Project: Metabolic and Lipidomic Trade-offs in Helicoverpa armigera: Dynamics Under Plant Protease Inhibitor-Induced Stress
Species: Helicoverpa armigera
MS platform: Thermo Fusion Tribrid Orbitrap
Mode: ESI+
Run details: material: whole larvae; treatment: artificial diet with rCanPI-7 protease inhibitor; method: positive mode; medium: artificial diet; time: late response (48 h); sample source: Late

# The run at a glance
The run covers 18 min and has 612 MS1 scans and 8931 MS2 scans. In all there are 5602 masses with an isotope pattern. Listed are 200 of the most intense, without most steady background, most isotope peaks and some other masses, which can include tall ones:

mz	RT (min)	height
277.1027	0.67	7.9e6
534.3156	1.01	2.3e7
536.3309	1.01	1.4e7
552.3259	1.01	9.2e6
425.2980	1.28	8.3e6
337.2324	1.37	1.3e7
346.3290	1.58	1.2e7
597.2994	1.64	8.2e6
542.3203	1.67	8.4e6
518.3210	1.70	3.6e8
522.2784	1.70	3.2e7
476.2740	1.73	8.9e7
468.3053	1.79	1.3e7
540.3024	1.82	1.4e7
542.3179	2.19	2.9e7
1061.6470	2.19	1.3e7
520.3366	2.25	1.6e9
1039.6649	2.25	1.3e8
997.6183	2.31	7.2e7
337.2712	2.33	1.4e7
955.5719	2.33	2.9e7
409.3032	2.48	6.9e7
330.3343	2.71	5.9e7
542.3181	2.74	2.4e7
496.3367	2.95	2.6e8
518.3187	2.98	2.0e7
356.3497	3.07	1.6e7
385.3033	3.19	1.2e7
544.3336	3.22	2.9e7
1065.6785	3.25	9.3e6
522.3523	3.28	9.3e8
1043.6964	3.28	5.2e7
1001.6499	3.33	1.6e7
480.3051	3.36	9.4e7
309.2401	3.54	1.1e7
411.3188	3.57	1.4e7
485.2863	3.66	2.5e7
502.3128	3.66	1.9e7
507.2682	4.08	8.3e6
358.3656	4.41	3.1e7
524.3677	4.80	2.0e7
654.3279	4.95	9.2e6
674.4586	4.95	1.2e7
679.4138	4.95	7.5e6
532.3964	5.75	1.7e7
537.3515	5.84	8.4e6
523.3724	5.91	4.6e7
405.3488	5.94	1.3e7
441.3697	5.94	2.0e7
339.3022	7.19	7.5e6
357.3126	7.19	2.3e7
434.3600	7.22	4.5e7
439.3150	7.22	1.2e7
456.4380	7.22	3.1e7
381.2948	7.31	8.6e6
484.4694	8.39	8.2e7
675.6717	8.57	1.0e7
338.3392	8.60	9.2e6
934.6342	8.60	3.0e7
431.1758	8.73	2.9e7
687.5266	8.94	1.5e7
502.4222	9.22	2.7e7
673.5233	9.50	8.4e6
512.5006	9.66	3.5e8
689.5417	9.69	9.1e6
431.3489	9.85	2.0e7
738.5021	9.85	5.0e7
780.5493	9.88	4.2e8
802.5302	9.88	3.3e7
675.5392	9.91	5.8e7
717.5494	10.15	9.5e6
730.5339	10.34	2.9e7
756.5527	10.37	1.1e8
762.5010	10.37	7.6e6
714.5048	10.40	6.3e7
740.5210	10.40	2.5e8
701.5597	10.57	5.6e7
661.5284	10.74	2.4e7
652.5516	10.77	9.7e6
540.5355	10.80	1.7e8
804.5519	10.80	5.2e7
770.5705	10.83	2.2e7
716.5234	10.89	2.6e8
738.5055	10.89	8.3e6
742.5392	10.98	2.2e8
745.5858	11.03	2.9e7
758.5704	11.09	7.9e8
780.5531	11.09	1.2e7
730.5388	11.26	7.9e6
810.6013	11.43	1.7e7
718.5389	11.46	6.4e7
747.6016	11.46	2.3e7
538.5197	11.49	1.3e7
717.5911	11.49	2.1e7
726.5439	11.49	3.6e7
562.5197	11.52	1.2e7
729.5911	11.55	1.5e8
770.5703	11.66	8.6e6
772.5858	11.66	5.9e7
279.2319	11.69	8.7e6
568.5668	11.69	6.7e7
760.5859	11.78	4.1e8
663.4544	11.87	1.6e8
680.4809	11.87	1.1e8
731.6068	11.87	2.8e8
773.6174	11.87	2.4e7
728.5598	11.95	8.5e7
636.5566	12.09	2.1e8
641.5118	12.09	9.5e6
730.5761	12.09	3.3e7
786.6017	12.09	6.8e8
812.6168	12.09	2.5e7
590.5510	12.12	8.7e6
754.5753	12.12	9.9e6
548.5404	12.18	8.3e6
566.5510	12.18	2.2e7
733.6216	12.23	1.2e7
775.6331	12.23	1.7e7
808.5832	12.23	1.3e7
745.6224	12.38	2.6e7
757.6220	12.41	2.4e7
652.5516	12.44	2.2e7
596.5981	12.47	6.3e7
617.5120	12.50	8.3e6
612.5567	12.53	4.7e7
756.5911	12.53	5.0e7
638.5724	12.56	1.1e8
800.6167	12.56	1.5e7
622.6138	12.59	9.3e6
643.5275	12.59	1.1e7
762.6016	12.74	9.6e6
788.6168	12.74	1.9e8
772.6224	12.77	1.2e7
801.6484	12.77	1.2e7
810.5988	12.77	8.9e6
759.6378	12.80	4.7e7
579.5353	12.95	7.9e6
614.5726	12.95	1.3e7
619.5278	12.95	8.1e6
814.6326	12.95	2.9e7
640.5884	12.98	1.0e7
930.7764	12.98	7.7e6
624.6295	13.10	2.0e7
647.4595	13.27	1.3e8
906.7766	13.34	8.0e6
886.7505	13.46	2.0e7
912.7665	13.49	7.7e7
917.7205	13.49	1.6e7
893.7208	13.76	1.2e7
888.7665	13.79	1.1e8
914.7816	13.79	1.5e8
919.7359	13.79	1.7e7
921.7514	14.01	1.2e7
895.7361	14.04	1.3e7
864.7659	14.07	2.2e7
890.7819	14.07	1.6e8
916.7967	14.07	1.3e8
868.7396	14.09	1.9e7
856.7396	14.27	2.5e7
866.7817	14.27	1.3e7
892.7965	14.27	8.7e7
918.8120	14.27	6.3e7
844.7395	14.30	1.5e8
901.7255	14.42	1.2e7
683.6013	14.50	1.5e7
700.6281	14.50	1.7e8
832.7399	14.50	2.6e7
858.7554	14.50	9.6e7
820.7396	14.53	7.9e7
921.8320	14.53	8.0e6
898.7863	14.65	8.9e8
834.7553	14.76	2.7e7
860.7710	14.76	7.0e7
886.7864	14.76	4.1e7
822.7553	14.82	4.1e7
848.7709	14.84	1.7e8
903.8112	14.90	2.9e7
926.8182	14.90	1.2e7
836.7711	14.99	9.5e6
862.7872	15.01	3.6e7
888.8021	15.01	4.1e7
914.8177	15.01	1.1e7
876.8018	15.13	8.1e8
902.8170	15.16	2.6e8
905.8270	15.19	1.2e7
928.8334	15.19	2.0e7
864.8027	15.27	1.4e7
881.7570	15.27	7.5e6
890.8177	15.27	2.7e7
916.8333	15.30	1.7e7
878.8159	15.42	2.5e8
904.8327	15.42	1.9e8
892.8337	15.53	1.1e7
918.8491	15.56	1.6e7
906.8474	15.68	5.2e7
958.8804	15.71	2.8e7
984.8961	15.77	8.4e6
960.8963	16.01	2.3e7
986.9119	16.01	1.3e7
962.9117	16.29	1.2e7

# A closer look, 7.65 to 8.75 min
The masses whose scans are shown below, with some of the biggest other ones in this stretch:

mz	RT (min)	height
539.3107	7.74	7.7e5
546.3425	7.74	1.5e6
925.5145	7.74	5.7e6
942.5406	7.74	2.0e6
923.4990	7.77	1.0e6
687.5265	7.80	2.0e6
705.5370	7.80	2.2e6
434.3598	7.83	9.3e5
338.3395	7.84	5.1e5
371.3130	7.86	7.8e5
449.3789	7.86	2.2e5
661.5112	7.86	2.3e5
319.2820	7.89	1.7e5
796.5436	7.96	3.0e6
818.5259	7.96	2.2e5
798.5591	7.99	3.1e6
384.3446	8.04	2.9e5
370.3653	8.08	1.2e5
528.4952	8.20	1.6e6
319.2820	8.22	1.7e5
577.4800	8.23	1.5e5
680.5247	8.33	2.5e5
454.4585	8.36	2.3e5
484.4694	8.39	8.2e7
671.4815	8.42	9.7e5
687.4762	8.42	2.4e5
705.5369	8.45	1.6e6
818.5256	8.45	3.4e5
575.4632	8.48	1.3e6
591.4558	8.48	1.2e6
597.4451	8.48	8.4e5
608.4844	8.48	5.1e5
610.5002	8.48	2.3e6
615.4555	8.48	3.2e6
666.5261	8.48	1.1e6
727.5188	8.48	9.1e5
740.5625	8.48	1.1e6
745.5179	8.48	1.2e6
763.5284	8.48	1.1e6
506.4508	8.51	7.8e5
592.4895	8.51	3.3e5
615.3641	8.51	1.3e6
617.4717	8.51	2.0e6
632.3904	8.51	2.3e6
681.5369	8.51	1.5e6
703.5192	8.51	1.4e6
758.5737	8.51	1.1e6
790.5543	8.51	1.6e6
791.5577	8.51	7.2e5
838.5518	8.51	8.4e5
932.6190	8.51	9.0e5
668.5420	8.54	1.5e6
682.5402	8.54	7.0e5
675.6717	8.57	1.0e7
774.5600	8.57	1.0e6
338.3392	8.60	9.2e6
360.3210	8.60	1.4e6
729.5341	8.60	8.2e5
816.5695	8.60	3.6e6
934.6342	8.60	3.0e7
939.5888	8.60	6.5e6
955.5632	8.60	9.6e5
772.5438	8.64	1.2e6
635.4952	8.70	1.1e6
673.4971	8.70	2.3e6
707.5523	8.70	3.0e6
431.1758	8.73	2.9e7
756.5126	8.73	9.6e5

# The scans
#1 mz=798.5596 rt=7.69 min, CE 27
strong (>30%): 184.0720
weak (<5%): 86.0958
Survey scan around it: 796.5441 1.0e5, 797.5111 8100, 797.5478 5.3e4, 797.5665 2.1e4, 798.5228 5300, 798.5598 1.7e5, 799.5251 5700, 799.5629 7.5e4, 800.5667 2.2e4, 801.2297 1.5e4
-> [M+H]+ of PC 36:4;O, C44H80NO9P.
Peak assignments:
  184.0720 C5H15NO4P+

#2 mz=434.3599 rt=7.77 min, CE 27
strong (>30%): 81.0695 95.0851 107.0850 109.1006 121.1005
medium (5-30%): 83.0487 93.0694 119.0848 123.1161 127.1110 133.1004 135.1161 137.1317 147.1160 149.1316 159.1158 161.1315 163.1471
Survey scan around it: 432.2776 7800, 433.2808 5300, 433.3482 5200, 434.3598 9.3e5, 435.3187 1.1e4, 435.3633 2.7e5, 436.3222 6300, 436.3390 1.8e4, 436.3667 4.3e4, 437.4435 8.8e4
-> Ion C27H48NO3+, likely [M+NH4]+ of C27H44O3; structure open. Likely class: Prenol lipids.
Peak assignments:
  81.0695 C6H9+
  83.0487 C5H7O+
  93.0694 C7H9+
  95.0851 C7H11+
  107.0850 C8H11+
  109.1006 C8H13+
  119.0848 C9H11+
  121.1005 C9H13+
  123.1161 C9H15+
  127.1110 C8H15O+
  133.1004 C10H13+
  135.1161 C10H15+
  137.1317 C10H17+
  147.1160 C11H15+
  149.1316 C11H17+
  159.1158 C12H15+
  161.1315 C12H17+
  163.1471 C12H19+
Possible structures for C27H44O3 [M+NH4]+ (probability):
  Secalciferol, C=C1CCC(O)CC1=CC=C1CCCC2(C)C1CCC2C(C)CCC(O)C(C)(C)O 11%
  other 89%

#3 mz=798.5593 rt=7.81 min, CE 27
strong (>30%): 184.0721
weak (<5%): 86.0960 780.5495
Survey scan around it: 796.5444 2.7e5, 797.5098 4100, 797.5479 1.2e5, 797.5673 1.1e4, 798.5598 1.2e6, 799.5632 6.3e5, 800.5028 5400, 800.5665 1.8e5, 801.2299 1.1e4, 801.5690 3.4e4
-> [M+H]+ of PC 36:4;O, C44H80NO9P.
Peak assignments:
  184.0721 C5H15NO4P+

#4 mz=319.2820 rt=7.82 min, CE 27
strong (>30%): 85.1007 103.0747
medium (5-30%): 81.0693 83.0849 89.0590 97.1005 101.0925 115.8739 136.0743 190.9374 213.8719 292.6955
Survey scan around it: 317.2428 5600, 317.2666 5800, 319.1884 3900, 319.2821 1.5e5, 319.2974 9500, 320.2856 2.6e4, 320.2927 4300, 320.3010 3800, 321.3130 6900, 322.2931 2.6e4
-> Ion C18H39O4+, likely [M+H]+ of C18H38O4; structure open. Likely class: Organooxygen compounds.
Peak assignments:
  81.0693 C6H9+
  83.0849 C6H11+
  85.1007 C6H13+
  97.1005 C7H13+
  103.0747 C5H11O2+
Possible structures for C18H38O4 [M+H]+ (probability):
  1-[2-[2-(2-methoxyethoxy)ethoxy]ethoxy]undecane, CCCCCCCCCCCOCCOCCOCCOC 11%
  other 89%

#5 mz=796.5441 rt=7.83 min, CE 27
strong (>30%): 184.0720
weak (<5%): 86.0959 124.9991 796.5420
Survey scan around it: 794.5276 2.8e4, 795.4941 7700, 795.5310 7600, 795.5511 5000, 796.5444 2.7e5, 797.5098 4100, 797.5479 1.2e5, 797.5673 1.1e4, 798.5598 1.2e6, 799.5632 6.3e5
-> Ion C44H79NO9P+, likely [M+H]+ of C44H78NO9P; structure open. Likely class: Glycerophospholipids.
Peak assignments:
  184.0720 C5H15NO4P+
  796.5420 C44H79NO9P+ precursor

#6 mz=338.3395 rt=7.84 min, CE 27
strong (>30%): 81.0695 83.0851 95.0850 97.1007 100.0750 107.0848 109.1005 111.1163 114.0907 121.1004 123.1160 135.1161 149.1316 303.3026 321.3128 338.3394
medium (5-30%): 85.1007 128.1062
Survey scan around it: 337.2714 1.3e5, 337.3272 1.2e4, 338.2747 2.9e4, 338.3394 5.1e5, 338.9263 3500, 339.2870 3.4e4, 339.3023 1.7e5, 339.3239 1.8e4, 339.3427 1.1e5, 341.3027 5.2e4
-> Composition C22H44NO+; not identified further. Likely class: Fatty Acyls. May be an in-source fragment.
Peak assignments:
  81.0695 C6H9+
  83.0851 C6H11+
  85.1007 C6H13+
  95.0850 C7H11+
  97.1007 C7H13+
  100.0750 C5H10NO+
  107.0848 C8H11+
  109.1005 C8H13+
  111.1163 C8H15+
  114.0907 C6H12NO+
  121.1004 C9H13+
  123.1160 C9H15+
  128.1062 C7H14NO+
  135.1161 C10H15+
  149.1316 C11H17+
  303.3026 C22H39+ loss of H2O + NH3
  321.3128 C22H41O+ loss of NH3
  338.3394 C22H44NO+ precursor

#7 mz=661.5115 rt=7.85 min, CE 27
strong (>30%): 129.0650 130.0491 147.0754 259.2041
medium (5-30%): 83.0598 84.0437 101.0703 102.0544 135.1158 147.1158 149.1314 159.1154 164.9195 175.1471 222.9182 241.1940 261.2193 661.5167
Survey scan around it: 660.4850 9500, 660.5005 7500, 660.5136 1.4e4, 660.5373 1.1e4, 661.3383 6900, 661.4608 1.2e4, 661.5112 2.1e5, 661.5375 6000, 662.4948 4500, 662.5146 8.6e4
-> Ion C39H69N2O6+, likely [M+H]+ of C39H68N2O6; structure open.
Peak assignments:
  83.0598 C4H7N2+
  84.0437 C4H6NO+
  101.0703 C4H9N2O+
  102.0544 C4H8NO2+
  129.0650 C5H9N2O2+
  130.0491 C5H8NO3+
  135.1158 C10H15+
  147.0754 C5H11N2O3+
  147.1158 C11H15+
  149.1314 C11H17+
  159.1154 C12H15+
  175.1471 C13H19+
  241.1940 C18H25+
  259.2041 C18H27O+
  261.2193 C18H29O+
  661.5167 C39H69N2O6+ precursor
Possible structures for C39H68N2O6 [M+H]+ (probability):
  CCC=CCC=CCC=CC(CCCCCCC(=O)NC(CCC(N)=O)C(=O)O)OC(=O)CCCCCCCCCCCCCCC (in silico) 8%
  CCCCCCCCCCCCCCCC(=O)OC(C)C=CCC=CCC=CCCCCCCCC(=O)NC(CCC(N)=O)C(=O)O (in silico) 5%
  CCC=CCC=CC(C=CCCCCCCCC(=O)NC(CCC(N)=O)C(=O)O)OC(=O)CCCCCCCCCCCCCCC (in silico) 3%
  other 84%

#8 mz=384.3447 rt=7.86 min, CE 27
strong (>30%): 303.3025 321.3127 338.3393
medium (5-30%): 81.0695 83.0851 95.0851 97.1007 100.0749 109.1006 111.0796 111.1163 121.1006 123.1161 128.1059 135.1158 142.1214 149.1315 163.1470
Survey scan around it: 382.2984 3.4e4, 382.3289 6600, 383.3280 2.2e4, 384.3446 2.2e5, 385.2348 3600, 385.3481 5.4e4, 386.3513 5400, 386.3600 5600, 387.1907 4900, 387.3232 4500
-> Ion C23H46NO3+, likely [M+H]+ of C23H45NO3; structure open.
Peak assignments:
  81.0695 C6H9+
  83.0851 C6H11+
  95.0851 C7H11+
  97.1007 C7H13+
  100.0749 C5H10NO+
  109.1006 C8H13+
  111.0796 C7H11O+
  111.1163 C8H15+
  121.1006 C9H13+
  123.1161 C9H15+
  128.1059 C7H14NO+
  135.1158 C10H15+
  142.1214 C8H16NO+
  149.1315 C11H17+
  163.1470 C12H19+
  303.3025 C22H39+
  321.3127 C22H41O+ loss of CH5NO2
  338.3393 C22H44NO+ loss of CH2O2
Possible structures for C23H45NO3 [M+H]+ (probability):
  23-amino-23-oxotricosanoic acid, NC(=O)CCCCCCCCCCCCCCCCCCCCCC(=O)O 13%
  other 87%

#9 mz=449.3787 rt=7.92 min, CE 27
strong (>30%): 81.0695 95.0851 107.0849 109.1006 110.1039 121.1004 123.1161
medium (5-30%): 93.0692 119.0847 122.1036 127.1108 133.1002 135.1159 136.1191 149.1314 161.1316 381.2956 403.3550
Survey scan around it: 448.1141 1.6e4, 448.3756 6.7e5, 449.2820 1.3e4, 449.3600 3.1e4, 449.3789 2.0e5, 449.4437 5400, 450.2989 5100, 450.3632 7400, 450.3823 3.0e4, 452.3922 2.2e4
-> Ion C28H50NO3+, likely [M+NH4]+ of C28H46O3; structure open. What was isolated is the M+1 isotope of that ion.

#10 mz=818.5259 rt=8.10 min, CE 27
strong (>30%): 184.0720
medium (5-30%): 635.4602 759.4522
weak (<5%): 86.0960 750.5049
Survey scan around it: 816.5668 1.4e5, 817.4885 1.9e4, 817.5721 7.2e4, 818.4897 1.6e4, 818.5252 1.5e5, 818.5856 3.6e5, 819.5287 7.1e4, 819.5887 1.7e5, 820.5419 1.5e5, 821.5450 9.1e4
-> This mass peaks at the same time as that of scan 5, and the two masses fit one molecule, C44H78NO9P, as [M+H]+ there and [M+Na]+ here. Going by this scan only: [M+H]+ of PC 38:8;O, C46H76NO9P.
Peak assignments:
  86.0960 C5H12N+
  184.0720 C5H15NO4P+
  759.4522 C43H68O9P+ loss of C3H9N

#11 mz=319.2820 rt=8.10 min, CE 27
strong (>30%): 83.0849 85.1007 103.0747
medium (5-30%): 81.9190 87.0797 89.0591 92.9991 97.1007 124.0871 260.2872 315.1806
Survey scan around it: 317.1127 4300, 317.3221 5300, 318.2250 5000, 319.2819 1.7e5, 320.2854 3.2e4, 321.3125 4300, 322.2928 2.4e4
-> Ion C18H39O4+, likely [M+H]+ of C18H38O4; structure open. Likely class: Organooxygen compounds.
Peak assignments:
  83.0849 C6H11+
  85.1007 C6H13+
  87.0797 C5H11O+
  97.1007 C7H13+
  103.0747 C5H11O2+
Possible structures for C18H38O4 [M+H]+ (probability):
  1-[2-[2-(2-methoxyethoxy)ethoxy]ethoxy]undecane, CCCCCCCCCCCOCCOCCOCCOC 11%
  other 89%

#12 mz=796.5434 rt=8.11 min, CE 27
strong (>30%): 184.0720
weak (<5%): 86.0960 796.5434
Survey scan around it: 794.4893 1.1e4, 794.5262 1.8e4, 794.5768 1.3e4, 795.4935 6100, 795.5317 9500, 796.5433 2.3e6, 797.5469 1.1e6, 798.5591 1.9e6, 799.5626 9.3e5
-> Ion C44H79NO9P+, likely [M+H]+ of C44H78NO9P; structure open. Likely class: Glycerophospholipids.
Peak assignments:
  184.0720 C5H15NO4P+
  796.5434 C44H79NO9P+ precursor

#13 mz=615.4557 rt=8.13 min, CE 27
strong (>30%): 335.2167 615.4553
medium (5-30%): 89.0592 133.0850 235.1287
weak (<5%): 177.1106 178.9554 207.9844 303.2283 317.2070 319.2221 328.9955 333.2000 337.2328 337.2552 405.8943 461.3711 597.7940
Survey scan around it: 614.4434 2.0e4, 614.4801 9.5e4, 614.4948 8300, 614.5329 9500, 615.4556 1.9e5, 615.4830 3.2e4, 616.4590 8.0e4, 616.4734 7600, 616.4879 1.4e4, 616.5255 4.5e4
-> Ion C36H64NaO6+, likely [M+Na]+ of C36H64O6; structure open. Likely class: Fatty Acyls.
Peak assignments:
  235.1287 C12H20NaO3+
  615.4553 C36H64NaO6+ precursor

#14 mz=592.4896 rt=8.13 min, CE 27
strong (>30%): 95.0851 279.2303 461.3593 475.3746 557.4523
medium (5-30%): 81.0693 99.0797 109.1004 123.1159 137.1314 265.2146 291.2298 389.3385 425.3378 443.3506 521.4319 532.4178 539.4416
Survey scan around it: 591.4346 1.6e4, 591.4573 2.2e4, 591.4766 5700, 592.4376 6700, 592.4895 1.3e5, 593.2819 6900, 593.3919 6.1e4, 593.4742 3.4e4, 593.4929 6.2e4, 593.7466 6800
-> Ion C36H66NO5+, likely [M+NH4]+ of C36H62O5; structure open.
Peak assignments:
  81.0693 C6H9+
  95.0851 C7H11+
  99.0797 C6H11O+
  109.1004 C8H13+
  123.1159 C9H15+
  137.1314 C10H17+
  265.2146 C17H29O2+
  279.2303 C18H31O2+
  291.2298 C19H31O2+
  389.3385 C26H45O2+
  461.3593 C29H49O4+
  475.3746 C30H51O4+
  521.4319 C36H57O2+
  539.4416 C36H59O3+ loss of 2 H2O + NH3
  557.4523 C36H61O4+ loss of H2O + NH3
Possible structures for C36H62O5 [M+NH4]+ (probability):
  O=C(O)CCCCCCCC=CCC=CCCCCCOCCCCCC=CCC=CCCCCCCCC(=O)O (in silico) 5%
  CCC=CCC=CCC(O)CCCCCCCCC(=O)OC(CC=CCC=CCC)CCCCCCCCC(=O)O 5%
  other 90%

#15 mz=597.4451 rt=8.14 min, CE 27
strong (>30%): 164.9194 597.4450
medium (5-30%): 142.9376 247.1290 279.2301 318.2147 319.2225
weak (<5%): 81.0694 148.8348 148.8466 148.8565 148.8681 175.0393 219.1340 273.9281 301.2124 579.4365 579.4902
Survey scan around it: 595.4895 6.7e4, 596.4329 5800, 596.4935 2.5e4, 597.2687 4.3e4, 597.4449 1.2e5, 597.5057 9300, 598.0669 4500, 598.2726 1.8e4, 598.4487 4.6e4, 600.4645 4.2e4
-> Elutes with scan 14, and together they fit one molecule, C36H62O5, as [M+NH4]+ there and [M+Na]+ here. That would make the ion C36H62NaO5+.

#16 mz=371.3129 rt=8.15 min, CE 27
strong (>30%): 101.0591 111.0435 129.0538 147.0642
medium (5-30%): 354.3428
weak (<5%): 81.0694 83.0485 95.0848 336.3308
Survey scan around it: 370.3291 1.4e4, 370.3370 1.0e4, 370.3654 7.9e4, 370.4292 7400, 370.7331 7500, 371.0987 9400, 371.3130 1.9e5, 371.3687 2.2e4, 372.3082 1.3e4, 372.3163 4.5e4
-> [M+H]+ of C22H42O4. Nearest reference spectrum Di(2-ethylhexyl) adipate, CCCCC(CC)COC(=O)CCCCC(=O)OCC(CC)CCCC; the fit is partial, so an isomer is as likely. Belongs to Lipids and lipid-like molecules > Fatty Acyls.
Peak assignments:
  83.0485 C5H7O+
  101.0591 C5H9O2+
  111.0435 C6H7O2+
  129.0538 C6H9O3+
  147.0642 C6H11O4+

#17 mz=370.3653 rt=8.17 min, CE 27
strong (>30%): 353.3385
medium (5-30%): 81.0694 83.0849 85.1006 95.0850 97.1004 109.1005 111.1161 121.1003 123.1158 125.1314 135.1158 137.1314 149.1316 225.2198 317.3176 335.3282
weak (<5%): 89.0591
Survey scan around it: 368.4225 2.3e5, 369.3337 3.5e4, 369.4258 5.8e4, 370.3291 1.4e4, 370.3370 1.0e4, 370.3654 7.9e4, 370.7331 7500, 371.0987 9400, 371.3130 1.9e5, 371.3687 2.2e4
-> Tentative composition C23H48NO2+. Another ion of the same compound would help confirm this.
Peak assignments:
  81.0694 C6H9+
  83.0849 C6H11+
  85.1006 C6H13+
  95.0850 C7H11+
  97.1004 C7H13+
  109.1005 C8H13+
  111.1161 C8H15+
  121.1003 C9H13+
  123.1158 C9H15+
  125.1314 C9H17+
  135.1158 C10H15+
  137.1314 C10H17+
  149.1316 C11H17+
  225.2198 C15H29O+
  317.3176 C23H41+ loss of 2 H2O + NH3
  335.3282 C23H43O+ loss of H2O + NH3
  353.3385 C23H45O2+ loss of NH3

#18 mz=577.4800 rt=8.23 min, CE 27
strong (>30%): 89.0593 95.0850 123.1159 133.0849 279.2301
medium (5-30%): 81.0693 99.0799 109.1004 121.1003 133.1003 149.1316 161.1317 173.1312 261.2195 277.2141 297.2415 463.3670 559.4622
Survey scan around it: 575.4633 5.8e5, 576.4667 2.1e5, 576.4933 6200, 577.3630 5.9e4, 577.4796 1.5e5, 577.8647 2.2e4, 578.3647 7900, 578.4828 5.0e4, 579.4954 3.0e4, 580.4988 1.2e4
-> Tentative composition C36H65O5+.
Peak assignments:
  81.0693 C6H9+
  95.0850 C7H11+
  99.0799 C6H11O+
  109.1004 C8H13+
  121.1003 C9H13+
  123.1159 C9H15+
  133.1003 C10H13+
  149.1316 C11H17+
  161.1317 C12H17+
  173.1312 C13H17+
  261.2195 C18H29O+
  277.2141 C18H29O2+
  279.2301 C18H31O2+
  297.2415 C18H33O3+

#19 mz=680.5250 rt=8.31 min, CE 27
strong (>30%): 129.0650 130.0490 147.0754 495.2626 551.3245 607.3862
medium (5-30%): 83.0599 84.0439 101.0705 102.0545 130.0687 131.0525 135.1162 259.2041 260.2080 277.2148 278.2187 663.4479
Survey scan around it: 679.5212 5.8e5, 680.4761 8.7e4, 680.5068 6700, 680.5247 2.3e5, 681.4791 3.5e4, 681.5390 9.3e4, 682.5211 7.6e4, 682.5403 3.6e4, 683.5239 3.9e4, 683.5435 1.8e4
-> Tentative composition C36H75NO8P+. The call may need more than this one scan. Much of the strong signal is not assigned to this ion.

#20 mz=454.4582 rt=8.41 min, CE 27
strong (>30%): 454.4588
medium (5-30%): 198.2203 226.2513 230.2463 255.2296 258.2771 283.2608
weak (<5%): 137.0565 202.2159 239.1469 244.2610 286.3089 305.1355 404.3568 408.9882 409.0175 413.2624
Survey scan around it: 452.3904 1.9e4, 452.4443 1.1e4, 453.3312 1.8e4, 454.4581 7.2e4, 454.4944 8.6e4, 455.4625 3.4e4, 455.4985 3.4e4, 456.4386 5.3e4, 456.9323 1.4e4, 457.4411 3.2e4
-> Tentative composition C29H60NO2+. The spectrum may be mixed.
Peak assignments:
  198.2203 C13H28N+
  202.2159 C12H28NO+
  226.2513 C15H32N+
  230.2463 C14H32NO+
  244.2610 C15H34NO+
  255.2296 C16H31O2+
  258.2771 C16H36NO+
  283.2608 C18H35O2+
  286.3089 C18H40NO+
  454.4588 C29H60NO2+ precursor

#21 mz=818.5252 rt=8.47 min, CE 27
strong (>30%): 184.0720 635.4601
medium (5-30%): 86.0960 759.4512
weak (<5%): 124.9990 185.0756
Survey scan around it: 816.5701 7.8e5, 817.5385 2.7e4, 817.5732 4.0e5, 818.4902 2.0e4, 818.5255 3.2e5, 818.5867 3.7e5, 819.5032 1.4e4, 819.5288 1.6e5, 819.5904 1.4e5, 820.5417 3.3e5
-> Probably PC 38:8;O, C46H76NO9P, as [M+H]+. A better scan would help confirm this. The spectrum may be mixed.
Peak assignments:
  86.0960 C5H12N+
  184.0720 C5H15NO4P+
  759.4512 C43H68O9P+ loss of C3H9N

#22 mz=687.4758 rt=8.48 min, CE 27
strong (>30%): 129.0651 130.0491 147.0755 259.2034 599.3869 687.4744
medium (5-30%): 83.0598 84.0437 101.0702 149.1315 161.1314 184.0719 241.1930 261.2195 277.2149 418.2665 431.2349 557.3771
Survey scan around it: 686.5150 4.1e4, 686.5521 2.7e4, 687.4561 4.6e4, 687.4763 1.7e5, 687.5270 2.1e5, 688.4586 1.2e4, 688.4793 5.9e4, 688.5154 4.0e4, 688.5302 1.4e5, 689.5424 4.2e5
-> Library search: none. Formula: undetermined. Fragments with one fitting formula: 101.0702 C4H9N2O+. The spectrum may be mixed.

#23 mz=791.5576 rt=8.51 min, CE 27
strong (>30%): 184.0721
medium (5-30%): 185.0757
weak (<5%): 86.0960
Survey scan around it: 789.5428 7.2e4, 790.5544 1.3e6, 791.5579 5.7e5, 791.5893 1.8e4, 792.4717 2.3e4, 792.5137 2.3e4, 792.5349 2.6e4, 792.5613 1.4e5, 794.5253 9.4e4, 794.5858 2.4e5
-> Tentative composition C42H81NO10P+. Likely class: Glycerophospholipids. What was isolated is the M+1 isotope of that ion.

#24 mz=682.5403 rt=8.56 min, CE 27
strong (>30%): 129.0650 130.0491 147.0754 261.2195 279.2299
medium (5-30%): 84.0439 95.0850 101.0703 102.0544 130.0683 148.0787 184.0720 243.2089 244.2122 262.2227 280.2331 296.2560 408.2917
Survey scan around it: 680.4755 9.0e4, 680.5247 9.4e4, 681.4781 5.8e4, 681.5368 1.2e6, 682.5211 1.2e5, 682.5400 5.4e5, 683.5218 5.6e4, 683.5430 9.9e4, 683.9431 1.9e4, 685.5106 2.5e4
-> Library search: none. Formula: undetermined. Fragments with one fitting formula: 102.0544 C4H8NO2+, 101.0703 C4H9N2O+.

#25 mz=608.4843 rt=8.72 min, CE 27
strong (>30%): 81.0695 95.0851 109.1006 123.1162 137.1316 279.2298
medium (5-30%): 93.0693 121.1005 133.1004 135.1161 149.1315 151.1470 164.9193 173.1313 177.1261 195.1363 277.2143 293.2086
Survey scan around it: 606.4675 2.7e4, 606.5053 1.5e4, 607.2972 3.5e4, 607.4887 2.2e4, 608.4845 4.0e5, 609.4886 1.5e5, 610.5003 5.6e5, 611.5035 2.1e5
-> Composition C34H67NNaO6+; not identified further. Another ion of the same compound would help confirm this.
Peak assignments:
  81.0695 C6H9+
  93.0693 C7H9+
  95.0851 C7H11+
  109.1006 C8H13+
  121.1005 C9H13+
  123.1162 C9H15+
  133.1004 C10H13+
  135.1161 C10H15+
  137.1316 C10H17+
  149.1315 C11H17+
  151.1470 C11H19+
  173.1313 C13H17+
  177.1261 C12H17O+

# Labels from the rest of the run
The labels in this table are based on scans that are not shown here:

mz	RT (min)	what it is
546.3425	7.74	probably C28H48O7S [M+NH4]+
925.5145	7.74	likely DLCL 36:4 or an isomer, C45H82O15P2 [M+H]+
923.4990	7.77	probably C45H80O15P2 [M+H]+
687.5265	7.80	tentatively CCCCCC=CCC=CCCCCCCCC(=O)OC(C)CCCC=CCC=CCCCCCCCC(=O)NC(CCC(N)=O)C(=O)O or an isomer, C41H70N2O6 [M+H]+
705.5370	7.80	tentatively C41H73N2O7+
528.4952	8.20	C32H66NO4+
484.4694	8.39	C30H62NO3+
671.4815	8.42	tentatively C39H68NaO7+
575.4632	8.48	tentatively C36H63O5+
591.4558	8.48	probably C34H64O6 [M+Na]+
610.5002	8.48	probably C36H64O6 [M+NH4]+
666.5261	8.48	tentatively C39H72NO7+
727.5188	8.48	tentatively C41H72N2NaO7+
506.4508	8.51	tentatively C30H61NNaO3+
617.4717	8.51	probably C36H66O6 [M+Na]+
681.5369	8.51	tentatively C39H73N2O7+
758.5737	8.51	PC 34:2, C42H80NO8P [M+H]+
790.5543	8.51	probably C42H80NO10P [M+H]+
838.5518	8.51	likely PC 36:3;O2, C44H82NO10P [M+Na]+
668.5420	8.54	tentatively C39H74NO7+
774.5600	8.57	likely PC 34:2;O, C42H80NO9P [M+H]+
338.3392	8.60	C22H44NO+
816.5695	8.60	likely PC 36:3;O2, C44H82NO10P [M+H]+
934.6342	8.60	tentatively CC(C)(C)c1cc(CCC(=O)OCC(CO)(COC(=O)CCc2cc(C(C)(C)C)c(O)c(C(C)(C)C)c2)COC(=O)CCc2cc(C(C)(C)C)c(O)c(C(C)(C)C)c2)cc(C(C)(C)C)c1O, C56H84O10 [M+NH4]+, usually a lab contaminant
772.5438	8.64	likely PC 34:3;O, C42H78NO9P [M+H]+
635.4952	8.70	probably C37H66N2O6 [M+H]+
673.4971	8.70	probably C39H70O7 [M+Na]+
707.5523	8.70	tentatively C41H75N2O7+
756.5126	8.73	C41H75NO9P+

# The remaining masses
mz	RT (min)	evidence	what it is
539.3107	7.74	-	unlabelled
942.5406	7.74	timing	probably [M+NH4]+ of the molecule that gives 925.5145 (likely DLCL 36:4 or an isomer)
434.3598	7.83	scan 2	probably C27H44O3 [M+NH4]+
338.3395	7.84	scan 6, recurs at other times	C22H44NO+ (perhaps background, or a peak's tail)
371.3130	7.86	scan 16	tentatively Di(2-ethylhexyl) adipate or an isomer, C22H42O4 [M+H]+, usually a lab contaminant
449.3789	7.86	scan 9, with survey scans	probably an isotope peak of 448.3755
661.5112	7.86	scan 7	probably C39H68N2O6 [M+H]+
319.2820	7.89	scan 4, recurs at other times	probably C18H38O4 [M+H]+ (perhaps background, or a peak's tail)
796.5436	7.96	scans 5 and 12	probably C44H78NO9P [M+H]+
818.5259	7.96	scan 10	PC 38:8;O, C46H76NO9P [M+H]+
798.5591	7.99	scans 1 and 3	PC 36:4;O, C44H80NO9P [M+H]+
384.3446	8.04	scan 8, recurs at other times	probably C23H45NO3 [M+H]+ (perhaps background, or a peak's tail)
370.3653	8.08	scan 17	tentatively C23H48NO2+
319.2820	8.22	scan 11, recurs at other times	probably C18H38O4 [M+H]+ (perhaps background, or a peak's tail)
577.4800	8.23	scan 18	tentatively C36H65O5+
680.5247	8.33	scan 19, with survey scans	probably an isotope peak of 679.5212, and not the ion that its scan alone suggests
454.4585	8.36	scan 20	tentatively C29H60NO2+ (the spectrum may be mixed)
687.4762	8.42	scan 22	unlabelled
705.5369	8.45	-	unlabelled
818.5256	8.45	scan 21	likely PC 38:8;O, C46H76NO9P [M+H]+ (the spectrum may be mixed)
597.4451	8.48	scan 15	tentatively C36H62NaO5+ (the spectrum may be mixed)
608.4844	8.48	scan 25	probably C34H67NNaO6+
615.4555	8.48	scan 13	probably C36H64O6 [M+Na]+
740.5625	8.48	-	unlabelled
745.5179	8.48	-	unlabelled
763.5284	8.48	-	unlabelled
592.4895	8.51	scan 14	probably C36H62O5 [M+NH4]+
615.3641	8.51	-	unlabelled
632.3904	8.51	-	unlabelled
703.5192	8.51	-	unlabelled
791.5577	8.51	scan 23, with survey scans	probably an isotope peak of 790.5543
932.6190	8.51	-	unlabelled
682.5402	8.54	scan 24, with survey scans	probably an isotope peak of 681.5369
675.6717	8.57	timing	probably [2M+H]+ of the molecule that gives 338.3392 (C22H43NO)
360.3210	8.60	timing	probably [M+Na]+ of the molecule that gives 338.3392 (C22H43NO)
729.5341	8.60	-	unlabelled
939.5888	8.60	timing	probably [M+Na]+ of the molecule that gives 934.6342 (C56H84O10), usually a lab contaminant
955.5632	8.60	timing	probably [M+K]+ of the molecule that gives 934.6342 (C56H84O10), usually a lab contaminant
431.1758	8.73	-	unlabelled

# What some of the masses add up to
- At 7.74 min, 2 masses probably come from one molecule, likely DLCL 36:4 or an isomer (C45H82O15P2): 925.5145 [M+H]+ and 942.5406 [M+NH4]+.
- At 8.60 min, 3 masses probably come from one molecule, tentatively CC(C)(C)c1cc(CCC(=O)OCC(CO)(COC(=O)CCc2cc(C(C)(C)C)c(O)c(C(C)(C)C)c2)COC(=O)CCc2cc(C(C)(C)C)c(O)c(C(C)(C)C)c2)cc(C(C)(C)C)c1O (C56H84O10), usually a lab contaminant: 934.6342 [M+NH4]+, 939.5888 [M+Na]+ and 955.5632 [M+K]+.
- At 8.60 min, 3 masses probably come from one molecule, C22H43NO: 338.3392 [M+H]+, 360.3210 [M+Na]+ and 675.6717 [2M+H]+.